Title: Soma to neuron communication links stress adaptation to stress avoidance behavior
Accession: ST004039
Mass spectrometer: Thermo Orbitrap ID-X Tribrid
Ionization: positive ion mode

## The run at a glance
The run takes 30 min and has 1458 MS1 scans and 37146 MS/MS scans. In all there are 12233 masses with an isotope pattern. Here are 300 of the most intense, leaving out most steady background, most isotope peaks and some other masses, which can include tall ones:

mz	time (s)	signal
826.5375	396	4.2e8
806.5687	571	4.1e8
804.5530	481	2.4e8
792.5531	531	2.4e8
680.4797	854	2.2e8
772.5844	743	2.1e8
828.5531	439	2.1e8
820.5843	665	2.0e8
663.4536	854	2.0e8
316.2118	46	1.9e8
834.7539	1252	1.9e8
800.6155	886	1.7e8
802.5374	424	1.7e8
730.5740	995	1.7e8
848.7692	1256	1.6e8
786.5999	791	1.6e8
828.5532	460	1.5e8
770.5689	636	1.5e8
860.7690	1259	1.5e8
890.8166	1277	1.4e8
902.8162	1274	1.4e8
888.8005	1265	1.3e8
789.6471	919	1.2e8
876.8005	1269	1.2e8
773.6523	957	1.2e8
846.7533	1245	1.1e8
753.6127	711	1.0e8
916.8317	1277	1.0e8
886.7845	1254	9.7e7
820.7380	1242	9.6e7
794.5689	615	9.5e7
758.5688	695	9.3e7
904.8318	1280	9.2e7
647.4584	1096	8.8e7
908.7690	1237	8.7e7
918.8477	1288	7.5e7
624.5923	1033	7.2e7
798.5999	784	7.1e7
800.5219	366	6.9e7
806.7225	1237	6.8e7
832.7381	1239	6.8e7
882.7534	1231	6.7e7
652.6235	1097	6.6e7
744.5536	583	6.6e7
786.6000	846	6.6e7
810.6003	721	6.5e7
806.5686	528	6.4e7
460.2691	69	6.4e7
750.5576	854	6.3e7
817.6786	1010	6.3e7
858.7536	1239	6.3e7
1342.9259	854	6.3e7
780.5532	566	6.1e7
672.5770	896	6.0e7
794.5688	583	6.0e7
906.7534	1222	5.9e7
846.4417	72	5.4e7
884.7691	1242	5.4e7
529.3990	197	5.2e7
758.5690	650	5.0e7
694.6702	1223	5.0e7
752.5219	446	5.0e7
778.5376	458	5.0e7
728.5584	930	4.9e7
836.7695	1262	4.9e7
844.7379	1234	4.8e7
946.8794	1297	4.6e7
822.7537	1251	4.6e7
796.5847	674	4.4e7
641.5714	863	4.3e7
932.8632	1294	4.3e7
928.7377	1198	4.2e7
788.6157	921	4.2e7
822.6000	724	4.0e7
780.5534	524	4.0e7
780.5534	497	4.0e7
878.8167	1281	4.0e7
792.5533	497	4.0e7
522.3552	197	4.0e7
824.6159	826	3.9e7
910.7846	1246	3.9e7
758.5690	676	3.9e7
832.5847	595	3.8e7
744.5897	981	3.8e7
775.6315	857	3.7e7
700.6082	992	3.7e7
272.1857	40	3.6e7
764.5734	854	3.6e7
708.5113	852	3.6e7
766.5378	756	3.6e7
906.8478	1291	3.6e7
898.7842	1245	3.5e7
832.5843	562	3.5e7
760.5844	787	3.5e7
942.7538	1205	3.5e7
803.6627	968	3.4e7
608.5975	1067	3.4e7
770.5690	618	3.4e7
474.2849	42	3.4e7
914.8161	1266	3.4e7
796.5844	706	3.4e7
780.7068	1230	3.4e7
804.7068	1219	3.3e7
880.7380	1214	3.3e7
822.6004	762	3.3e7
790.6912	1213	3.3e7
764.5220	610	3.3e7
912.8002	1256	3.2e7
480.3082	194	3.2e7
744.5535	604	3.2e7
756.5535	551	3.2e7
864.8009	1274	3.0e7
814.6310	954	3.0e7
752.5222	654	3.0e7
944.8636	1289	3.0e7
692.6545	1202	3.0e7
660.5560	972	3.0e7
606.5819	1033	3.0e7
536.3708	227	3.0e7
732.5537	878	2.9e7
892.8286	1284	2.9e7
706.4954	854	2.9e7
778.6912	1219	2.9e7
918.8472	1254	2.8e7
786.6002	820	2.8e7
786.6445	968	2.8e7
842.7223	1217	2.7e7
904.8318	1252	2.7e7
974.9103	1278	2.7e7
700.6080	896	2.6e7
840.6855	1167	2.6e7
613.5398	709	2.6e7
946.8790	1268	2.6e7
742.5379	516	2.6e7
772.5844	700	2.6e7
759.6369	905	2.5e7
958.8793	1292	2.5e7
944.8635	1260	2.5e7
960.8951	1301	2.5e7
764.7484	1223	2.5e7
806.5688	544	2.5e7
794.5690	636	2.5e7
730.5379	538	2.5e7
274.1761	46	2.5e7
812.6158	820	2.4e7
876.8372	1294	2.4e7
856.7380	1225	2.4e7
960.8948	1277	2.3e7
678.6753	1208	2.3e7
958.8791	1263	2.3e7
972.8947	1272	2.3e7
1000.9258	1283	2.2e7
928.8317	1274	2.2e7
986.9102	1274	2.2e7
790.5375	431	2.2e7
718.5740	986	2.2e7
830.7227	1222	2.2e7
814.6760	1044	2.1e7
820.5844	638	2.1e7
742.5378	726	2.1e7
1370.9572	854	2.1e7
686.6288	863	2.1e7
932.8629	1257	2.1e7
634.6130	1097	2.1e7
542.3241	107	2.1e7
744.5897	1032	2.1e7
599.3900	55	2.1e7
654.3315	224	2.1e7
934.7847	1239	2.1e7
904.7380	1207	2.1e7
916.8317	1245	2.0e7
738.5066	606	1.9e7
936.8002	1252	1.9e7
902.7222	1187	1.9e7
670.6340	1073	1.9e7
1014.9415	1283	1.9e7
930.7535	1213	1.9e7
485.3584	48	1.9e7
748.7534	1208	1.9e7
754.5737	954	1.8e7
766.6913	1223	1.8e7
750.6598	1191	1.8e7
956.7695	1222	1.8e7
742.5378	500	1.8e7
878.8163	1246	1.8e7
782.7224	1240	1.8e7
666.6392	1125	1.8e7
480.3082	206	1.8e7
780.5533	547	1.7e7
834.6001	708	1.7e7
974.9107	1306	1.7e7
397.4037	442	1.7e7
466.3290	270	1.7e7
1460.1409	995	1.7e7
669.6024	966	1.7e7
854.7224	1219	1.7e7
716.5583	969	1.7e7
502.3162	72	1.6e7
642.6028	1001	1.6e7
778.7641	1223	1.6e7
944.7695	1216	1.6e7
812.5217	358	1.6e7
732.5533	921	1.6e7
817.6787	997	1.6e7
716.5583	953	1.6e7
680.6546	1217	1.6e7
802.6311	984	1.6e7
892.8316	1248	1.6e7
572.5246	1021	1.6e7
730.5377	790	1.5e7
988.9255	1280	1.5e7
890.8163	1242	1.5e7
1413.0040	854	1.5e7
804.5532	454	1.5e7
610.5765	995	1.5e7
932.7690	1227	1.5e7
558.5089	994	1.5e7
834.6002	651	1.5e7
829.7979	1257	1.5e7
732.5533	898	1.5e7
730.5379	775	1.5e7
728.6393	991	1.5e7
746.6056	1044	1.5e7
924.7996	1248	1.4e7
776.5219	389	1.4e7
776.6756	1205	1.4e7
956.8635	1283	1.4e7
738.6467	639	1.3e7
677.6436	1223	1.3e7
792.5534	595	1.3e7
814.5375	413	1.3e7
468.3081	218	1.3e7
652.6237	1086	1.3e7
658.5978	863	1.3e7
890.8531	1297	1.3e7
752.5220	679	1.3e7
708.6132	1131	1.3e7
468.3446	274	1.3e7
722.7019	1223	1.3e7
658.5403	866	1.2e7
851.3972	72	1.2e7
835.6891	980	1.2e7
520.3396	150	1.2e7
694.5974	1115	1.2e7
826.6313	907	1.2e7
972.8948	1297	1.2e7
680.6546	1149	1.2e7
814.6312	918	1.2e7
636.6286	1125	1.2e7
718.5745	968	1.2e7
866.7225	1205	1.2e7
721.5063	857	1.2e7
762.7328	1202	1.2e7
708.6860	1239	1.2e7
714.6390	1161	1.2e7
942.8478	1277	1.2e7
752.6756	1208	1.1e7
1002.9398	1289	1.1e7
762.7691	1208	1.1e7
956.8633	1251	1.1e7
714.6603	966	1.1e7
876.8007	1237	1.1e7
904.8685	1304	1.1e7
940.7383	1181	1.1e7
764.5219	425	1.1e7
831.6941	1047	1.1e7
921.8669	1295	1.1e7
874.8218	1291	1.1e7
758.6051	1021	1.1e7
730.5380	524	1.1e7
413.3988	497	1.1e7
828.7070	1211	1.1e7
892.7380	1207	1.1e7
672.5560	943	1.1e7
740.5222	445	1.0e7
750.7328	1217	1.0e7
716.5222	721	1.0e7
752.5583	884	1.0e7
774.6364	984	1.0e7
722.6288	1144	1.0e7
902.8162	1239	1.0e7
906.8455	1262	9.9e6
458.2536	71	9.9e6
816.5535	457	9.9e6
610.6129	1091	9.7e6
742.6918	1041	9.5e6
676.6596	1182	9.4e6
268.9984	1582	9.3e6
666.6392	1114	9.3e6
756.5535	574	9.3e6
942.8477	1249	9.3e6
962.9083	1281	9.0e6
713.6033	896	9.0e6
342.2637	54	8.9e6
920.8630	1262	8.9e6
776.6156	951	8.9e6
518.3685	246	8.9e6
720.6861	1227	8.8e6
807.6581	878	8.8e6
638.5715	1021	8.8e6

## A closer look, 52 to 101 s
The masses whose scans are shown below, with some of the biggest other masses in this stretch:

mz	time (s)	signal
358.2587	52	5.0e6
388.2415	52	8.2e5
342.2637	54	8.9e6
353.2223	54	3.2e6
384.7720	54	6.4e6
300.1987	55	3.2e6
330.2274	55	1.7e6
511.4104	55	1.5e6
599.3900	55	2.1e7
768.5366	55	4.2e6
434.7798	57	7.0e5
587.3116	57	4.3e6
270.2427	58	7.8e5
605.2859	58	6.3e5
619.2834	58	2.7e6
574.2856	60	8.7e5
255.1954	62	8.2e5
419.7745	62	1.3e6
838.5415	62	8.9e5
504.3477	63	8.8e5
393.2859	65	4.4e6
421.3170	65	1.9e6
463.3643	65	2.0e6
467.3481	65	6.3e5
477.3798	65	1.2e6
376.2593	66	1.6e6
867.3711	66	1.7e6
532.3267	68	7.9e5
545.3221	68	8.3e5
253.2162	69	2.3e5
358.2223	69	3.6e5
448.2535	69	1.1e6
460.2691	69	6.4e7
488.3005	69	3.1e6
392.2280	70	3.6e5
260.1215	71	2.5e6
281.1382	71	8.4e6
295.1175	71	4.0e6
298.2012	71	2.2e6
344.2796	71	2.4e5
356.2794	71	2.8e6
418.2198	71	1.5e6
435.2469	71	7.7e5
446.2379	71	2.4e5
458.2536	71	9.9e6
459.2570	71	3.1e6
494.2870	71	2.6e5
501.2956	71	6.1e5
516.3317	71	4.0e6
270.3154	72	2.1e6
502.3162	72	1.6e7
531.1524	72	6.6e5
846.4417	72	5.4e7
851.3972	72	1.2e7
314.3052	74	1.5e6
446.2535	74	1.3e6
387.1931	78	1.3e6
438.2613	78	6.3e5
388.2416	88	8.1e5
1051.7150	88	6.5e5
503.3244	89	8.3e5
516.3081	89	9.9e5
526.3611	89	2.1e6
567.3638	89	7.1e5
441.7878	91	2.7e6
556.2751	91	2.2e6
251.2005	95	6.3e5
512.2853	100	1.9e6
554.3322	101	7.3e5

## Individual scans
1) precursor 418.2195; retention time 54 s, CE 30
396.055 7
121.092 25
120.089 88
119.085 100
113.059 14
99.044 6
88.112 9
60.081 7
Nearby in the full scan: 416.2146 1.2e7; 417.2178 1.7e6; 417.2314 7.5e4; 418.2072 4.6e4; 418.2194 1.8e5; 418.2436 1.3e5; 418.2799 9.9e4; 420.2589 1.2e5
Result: Low-mass fragments fit 119.085 C9H11+, 113.059 C6H9O2+, 99.044 C5H7O2+, 88.112 C5H14N+, 60.081 C3H10N+. The spectrum may be mixed.

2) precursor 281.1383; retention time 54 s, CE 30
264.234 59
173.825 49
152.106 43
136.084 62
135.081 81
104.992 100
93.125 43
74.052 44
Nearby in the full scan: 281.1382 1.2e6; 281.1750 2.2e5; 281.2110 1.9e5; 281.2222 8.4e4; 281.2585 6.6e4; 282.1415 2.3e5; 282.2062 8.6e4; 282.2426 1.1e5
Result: Best ion formula, uncertain: C15H21O5+. A better scan would help confirm this. Some main peaks are unassigned, so the spectrum may be mixed.

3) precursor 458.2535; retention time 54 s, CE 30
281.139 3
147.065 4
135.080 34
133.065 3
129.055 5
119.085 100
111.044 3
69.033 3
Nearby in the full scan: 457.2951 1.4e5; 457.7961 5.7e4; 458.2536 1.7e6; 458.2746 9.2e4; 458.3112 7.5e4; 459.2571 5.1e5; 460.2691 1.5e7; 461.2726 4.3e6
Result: Ranked ion formulas (unconfirmed): C26H36NO6+ 0.90. Assuming C26H36NO6+: fragments: 135.080 C9H11O+, 129.055 C6H9O3+, 119.085 C9H11+.

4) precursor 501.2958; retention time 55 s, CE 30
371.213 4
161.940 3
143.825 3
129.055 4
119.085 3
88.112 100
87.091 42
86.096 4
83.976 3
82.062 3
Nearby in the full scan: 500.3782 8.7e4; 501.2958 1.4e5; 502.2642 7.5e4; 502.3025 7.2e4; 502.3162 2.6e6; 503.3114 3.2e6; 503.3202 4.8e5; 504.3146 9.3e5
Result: Ranked ion formulas (unconfirmed): C28H41N2O6+ 0.54. Assuming C28H41N2O6+: fragment formulas: 129.055 C6H9O3+, 88.112 C5H14N+, 87.091 C4H11N2+.

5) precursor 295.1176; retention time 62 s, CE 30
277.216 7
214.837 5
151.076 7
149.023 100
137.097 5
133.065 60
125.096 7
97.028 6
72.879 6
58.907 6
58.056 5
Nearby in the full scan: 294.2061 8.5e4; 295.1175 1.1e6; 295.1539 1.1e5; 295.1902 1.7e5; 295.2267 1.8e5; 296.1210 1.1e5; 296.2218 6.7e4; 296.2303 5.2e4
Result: Best ion formula, uncertain: C15H19O6+.
Peaks: m/z 149.023 C8H5O3+ loss of C7H14O3; m/z 133.065 C9H9O+ loss of C6H10O5; m/z 125.096 C8H13O+ loss of C7H6O5; m/z 97.028 C5H5O2+ loss of C10H14O4

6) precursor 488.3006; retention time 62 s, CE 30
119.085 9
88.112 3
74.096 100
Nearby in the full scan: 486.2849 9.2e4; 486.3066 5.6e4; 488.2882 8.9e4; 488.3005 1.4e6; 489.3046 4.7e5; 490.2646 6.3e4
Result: Best ion formula, uncertain: C28H42NO6+. A better scan would help confirm this.
Peaks: m/z 119.085 C9H11+; m/z 74.096 C4H12N+

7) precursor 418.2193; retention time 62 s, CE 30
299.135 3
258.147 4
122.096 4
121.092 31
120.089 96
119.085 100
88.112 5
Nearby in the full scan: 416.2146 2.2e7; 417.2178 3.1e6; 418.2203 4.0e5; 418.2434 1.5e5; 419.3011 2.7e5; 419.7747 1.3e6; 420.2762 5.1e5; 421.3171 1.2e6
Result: Low-mass fragments fit 119.085 C9H11+, 88.112 C5H14N+.

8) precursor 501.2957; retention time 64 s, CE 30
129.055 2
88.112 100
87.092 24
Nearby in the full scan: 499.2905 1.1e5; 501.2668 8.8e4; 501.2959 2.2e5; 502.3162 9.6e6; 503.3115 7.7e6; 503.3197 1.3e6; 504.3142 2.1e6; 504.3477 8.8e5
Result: Ranked ion formulas (unconfirmed): C28H41N2O6+ 0.66. Assuming C28H41N2O6+: fragments: 88.112 C5H14N+, 87.092 C4H11N2+.

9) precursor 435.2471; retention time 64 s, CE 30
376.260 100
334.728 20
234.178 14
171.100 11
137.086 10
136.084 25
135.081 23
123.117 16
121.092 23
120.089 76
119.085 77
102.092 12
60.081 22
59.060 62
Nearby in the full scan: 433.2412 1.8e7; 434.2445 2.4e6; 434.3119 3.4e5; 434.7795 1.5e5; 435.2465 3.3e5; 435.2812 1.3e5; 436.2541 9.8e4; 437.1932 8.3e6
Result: Low-mass fragments fit 123.117 C9H15+, 119.085 C9H11+, 60.081 C3H10N+, 59.060 C2H7N2+. The spectrum may be mixed.

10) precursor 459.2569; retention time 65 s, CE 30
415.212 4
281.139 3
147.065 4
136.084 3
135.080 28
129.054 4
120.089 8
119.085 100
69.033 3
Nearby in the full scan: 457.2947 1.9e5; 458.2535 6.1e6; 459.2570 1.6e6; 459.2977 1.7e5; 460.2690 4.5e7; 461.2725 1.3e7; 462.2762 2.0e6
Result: Low-mass fragments fit 135.080 C9H11O+, 119.085 C9H11+.

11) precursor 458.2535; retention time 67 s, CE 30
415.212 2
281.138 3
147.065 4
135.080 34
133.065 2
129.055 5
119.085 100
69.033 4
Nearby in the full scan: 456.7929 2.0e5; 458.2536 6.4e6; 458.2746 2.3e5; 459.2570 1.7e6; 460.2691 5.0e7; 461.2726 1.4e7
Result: Level 4: C26H36NO6+.
Peaks: m/z 135.080 C9H11O+; m/z 129.055 C6H9O3+; m/z 119.085 C9H11+

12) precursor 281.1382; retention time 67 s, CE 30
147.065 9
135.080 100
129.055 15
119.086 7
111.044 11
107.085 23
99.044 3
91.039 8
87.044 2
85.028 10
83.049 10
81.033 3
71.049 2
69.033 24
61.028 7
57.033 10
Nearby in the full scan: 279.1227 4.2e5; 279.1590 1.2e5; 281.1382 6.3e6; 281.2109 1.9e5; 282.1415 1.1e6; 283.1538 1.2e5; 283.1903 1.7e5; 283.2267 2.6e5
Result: Ion formula C15H21O5+; adduct and structure open.
Peaks: m/z 147.065 C6H11O4+ loss of C9H10O; m/z 135.080 C9H11O+ loss of C6H10O4; m/z 129.055 C6H9O3+ loss of C9H12O2; m/z 119.086 C9H11+ loss of C6H10O5; m/z 111.044 C6H7O2+ loss of C9H14O3; m/z 107.085 C8H11+ loss of C7H10O5; m/z 91.039 C3H7O3+ loss of C12H14O2; m/z 85.028 C4H5O2+ loss of C11H16O3; m/z 83.049 C5H7O+ loss of C10H14O4; m/z 69.033 C4H5O+; m/z 61.028 C2H5O2+; m/z 57.033 C3H5O+
Candidates for C15H22O6 [M+H-H2O]+, with the chance of each: Cc1ccc(C2OC(CO)C(O)C(C(O)CO)O2)cc1C: 0.27; Cc1ccc(C2OCC(O)C(C(O)C(O)CO)O2)cc1C: 0.09; Cc1ccc(C2OCC(O)C(C(O)C(O)CO)O2)c(C)c1: 0.07; something else: 0.57

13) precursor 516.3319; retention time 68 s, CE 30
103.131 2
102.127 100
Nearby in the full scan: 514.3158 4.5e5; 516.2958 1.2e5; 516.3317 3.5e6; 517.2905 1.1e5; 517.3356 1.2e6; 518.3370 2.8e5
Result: Ranked ion formulas (unconfirmed): C30H46NO6+ 0.90. Low-mass fragments fit 102.127 C6H16N+.

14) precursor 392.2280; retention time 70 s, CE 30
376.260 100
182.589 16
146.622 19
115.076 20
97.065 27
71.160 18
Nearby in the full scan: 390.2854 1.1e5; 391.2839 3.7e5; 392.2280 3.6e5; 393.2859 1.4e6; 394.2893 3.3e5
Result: Best ion formula, uncertain: C18H34NO8+. A better scan would help confirm this. Some main peaks are unassigned, so the spectrum may be mixed.

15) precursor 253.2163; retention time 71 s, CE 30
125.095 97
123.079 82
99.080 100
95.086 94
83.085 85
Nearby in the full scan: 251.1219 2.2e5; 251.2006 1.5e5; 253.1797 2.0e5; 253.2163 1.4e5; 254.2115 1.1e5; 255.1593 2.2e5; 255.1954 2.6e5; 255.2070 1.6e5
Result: Ion formula C16H29O2+; adduct and structure open.
Peaks: m/z 125.095 C8H13O+ loss of C8H16O; m/z 99.080 C6H11O+ loss of C10H18O; m/z 95.086 C7H11+ loss of C9H18O2; m/z 83.085 C6H11+ loss of C10H18O2
Candidates for C16H28O2 [M+H]+, with the chance of each: 3-methylcyclopentadecane-1,5-dione, CC1CC(=O)CCCCCCCCCCC(=O)C1: 0.18; Linalyl hexanoate, C=CC(C)(CCC=C(C)C)OC(=O)CCCCC: 0.07; something else: 0.75

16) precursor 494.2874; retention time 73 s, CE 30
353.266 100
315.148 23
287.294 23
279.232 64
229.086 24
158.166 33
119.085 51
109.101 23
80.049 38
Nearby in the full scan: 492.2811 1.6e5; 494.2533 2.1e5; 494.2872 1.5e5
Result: Best ion formula, uncertain: C23H45NO8P+. Likely class: Glycerophospholipids. A better scan would help confirm this. The spectrum may be mixed.
Peaks: m/z 287.294 C18H39O2+; m/z 279.232 C18H31O2+; m/z 229.086 C14H13O3+; m/z 119.085 C9H11+; m/z 109.101 C8H13+; m/z 80.049 C5H6N+

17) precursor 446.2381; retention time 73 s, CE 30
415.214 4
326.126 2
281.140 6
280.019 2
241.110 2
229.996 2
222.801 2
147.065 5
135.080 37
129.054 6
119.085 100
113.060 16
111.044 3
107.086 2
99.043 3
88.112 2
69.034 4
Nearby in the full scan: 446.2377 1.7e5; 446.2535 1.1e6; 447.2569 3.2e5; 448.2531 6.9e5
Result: Ranked ion formulas (unconfirmed): C21H36NO9+ 0.85. Top candidate: [M+NH4]+ of C21H32O9. Assuming C21H36NO9+: assigned ions: 147.065 C6H11O4+, 135.080 C9H11O+, 129.054 C6H9O3+, 119.085 C9H11+, 113.060 C6H9O2+. The spectrum may be mixed.

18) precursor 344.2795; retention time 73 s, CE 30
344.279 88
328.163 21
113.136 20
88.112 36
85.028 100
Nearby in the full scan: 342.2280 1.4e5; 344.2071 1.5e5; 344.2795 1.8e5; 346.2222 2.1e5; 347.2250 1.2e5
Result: Best ion formula, uncertain: C19H38NO4+. Likely class: Fatty Acyls.
Peaks: m/z 344.279 precursor; m/z 88.112 C5H14N+; m/z 85.028 C4H5O2+

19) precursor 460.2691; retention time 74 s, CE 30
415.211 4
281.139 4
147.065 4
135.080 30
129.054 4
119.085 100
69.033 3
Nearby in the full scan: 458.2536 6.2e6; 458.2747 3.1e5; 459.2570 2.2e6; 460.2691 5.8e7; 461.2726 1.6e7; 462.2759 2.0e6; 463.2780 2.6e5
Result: Precursor ion composition C26H38NO6+; no structure assigned.
Peaks: m/z 135.080 C9H11O+; m/z 129.054 C6H9O3+; m/z 119.085 C9H11+

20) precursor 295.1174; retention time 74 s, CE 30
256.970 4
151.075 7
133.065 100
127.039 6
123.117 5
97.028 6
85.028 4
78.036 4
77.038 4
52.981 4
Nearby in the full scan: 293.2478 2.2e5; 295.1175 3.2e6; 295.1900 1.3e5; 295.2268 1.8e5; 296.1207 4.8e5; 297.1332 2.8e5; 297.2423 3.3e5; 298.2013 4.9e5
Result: Ion formula C15H19O6+; adduct and structure open.
Peaks: m/z 151.075 C9H11O2+ loss of C6H8O4; m/z 133.065 C9H9O+ loss of C6H10O5; m/z 127.039 C6H7O3+ loss of C9H12O3; m/z 123.117 C9H15+ loss of C6H4O6; m/z 97.028 C5H5O2+ loss of C10H14O4; m/z 85.028 C4H5O2+

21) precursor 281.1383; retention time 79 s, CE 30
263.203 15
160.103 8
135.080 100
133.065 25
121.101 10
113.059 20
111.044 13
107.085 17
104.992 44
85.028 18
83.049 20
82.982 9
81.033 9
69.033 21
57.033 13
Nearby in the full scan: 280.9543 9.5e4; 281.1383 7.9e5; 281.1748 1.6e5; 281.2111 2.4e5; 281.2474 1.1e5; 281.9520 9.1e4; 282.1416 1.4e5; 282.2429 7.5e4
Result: Ion formula C15H21O5+; adduct and structure open.
Peaks: m/z 135.080 C9H11O+ loss of C6H10O4; m/z 133.065 C9H9O+ loss of C6H12O4; m/z 121.101 C9H13+ loss of C6H8O5; m/z 113.059 C6H9O2+ loss of C9H12O3; m/z 111.044 C6H7O2+ loss of C9H14O3; m/z 107.085 C8H11+ loss of C7H10O5; m/z 85.028 C4H5O2+ loss of C11H16O3; m/z 83.049 C5H7O+ loss of C10H14O4; m/z 81.033 C5H5O+; m/z 69.033 C4H5O+; m/z 57.033 C3H5O+
Candidates for C15H20O5 [M+H]+, with the chance of each: C=CC1=CC=C(C2OCC3OC(O)CC(O)C3O2)CC1: 0.13; something else: 0.87

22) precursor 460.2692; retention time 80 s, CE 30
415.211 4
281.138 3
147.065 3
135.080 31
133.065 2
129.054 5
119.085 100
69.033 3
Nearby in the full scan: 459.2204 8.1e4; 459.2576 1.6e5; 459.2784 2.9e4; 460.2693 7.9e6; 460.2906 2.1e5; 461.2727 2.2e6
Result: Formula only (level 4): ion C26H38NO6+; adduct uncertain.
Peaks: m/z 135.080 C9H11O+; m/z 129.054 C6H9O3+; m/z 119.085 C9H11+

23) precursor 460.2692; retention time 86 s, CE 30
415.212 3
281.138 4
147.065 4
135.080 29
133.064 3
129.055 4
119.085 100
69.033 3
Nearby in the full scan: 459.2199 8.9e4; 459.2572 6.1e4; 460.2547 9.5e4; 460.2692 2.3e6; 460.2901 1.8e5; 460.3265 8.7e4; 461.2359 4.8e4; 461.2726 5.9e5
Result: Precursor ion composition C26H38NO6+; no structure assigned.
Peaks: m/z 281.138 C15H21O5+ loss of C11H17NO; m/z 135.080 C9H11O+; m/z 129.055 C6H9O3+; m/z 119.085 C9H11+

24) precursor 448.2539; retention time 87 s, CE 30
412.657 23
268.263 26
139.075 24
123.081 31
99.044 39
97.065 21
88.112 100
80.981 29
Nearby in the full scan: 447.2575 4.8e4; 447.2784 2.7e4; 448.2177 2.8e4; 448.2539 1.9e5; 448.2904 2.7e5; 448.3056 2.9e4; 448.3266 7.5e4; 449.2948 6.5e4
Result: Best ion formula, uncertain: C21H38NO9+. This ion alone may not settle the call. The spectrum may be mixed.
Peaks: m/z 268.263 C17H34NO+ loss of C4H4O8; m/z 139.075 C8H11O2+; m/z 123.081 C8H11O+; m/z 99.044 C5H7O2+; m/z 97.065 C6H9O+; m/z 88.112 C5H14N+

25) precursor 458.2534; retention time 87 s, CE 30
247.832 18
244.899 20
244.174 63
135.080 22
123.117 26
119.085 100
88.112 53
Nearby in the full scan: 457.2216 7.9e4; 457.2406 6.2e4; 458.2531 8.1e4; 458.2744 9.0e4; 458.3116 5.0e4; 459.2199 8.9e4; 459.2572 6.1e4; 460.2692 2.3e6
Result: Low-mass fragments fit 135.080 C9H11O+, 123.117 C9H15+, 119.085 C9H11+, 88.112 C5H14N+. The spectrum may be mixed.

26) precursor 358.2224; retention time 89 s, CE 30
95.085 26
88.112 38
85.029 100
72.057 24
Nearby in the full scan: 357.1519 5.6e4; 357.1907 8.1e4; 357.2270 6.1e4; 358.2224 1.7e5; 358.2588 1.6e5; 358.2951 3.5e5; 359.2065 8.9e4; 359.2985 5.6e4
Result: Best ion formula, uncertain: C18H32NO6+. The spectrum may be mixed.
Peaks: m/z 95.085 C7H11+; m/z 88.112 C5H14N+; m/z 85.029 C4H5O2+

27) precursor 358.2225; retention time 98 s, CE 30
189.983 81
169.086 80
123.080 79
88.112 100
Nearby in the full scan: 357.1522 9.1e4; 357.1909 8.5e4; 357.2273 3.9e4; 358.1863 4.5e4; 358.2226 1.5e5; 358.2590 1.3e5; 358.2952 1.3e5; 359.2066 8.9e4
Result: Ion formula C18H32NO6+; adduct and structure open. Likely class: Fatty Acyls. A better scan would help confirm this. The spectrum may be mixed.
Peaks: m/z 169.086 C9H13O3+ loss of C9H19NO3; m/z 123.080 C8H11O+; m/z 88.112 C5H14N+

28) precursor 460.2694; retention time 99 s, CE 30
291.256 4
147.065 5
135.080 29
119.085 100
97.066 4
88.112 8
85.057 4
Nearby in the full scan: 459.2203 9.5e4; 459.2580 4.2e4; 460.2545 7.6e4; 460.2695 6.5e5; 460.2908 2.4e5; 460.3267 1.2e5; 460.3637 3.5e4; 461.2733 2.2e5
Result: Best ion formula, uncertain: C26H38NO6+. A better scan would help confirm this.
Peaks: m/z 147.065 C6H11O4+; m/z 135.080 C9H11O+; m/z 119.085 C9H11+; m/z 88.112 C5H14N+

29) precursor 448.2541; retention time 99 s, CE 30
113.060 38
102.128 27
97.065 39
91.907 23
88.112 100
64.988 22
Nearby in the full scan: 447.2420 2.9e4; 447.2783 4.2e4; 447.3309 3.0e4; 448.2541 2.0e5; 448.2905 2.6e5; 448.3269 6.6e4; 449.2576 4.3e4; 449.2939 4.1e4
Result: Best ion formula, uncertain: C21H38NO9+. This ion alone may not settle the call. The spectrum may be mixed.
Peaks: m/z 113.060 C6H9O2+; m/z 102.128 C6H16N+; m/z 97.065 C6H9O+; m/z 88.112 C5H14N+

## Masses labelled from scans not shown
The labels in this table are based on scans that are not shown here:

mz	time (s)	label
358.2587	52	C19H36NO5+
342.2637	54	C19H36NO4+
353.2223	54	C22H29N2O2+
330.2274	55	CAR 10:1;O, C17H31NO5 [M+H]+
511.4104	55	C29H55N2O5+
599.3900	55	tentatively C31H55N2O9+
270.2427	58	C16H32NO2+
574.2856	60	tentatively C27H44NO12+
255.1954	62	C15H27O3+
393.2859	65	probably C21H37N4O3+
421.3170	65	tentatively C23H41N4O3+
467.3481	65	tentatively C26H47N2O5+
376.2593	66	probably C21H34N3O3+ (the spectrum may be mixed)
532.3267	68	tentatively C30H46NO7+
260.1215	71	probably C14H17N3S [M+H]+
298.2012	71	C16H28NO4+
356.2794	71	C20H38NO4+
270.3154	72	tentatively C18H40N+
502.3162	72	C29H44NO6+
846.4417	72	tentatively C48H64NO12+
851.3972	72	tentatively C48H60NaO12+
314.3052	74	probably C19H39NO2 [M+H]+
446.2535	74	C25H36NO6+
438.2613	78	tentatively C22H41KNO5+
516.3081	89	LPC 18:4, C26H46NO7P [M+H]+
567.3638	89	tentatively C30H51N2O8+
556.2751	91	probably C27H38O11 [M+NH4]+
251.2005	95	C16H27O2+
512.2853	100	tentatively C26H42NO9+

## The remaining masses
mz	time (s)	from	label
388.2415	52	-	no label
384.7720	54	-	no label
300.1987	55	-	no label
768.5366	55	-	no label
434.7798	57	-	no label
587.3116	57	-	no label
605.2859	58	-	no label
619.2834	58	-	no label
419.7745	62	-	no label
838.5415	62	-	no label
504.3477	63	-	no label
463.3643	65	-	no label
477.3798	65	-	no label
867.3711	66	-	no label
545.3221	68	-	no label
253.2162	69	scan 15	C16H29O2+
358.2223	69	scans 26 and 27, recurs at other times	tentatively C18H32NO6+ (the spectrum may be mixed) (perhaps background, or a peak's tail)
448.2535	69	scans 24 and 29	tentatively C21H38NO9+ (the spectrum may be mixed)
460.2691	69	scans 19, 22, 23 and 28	C26H38NO6+
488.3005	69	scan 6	tentatively C28H42NO6+
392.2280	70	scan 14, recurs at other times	tentatively C18H34NO8+ (the spectrum may be mixed) (perhaps background, or a peak's tail)
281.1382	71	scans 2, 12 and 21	tentatively C15H21O5+ (the spectrum may be mixed)
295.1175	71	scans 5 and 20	tentatively C15H19O6+
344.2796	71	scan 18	tentatively C19H38NO4+
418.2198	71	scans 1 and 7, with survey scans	probably an isotope peak of 415.2114
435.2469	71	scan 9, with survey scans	probably an isotope peak of 432.2379
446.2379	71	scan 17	no label
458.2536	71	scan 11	C26H36NO6+
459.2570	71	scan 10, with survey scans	probably an isotope peak of 458.2536
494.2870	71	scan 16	tentatively C23H45NO8P+ (the spectrum may be mixed)
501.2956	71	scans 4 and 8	no label
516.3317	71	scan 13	no label
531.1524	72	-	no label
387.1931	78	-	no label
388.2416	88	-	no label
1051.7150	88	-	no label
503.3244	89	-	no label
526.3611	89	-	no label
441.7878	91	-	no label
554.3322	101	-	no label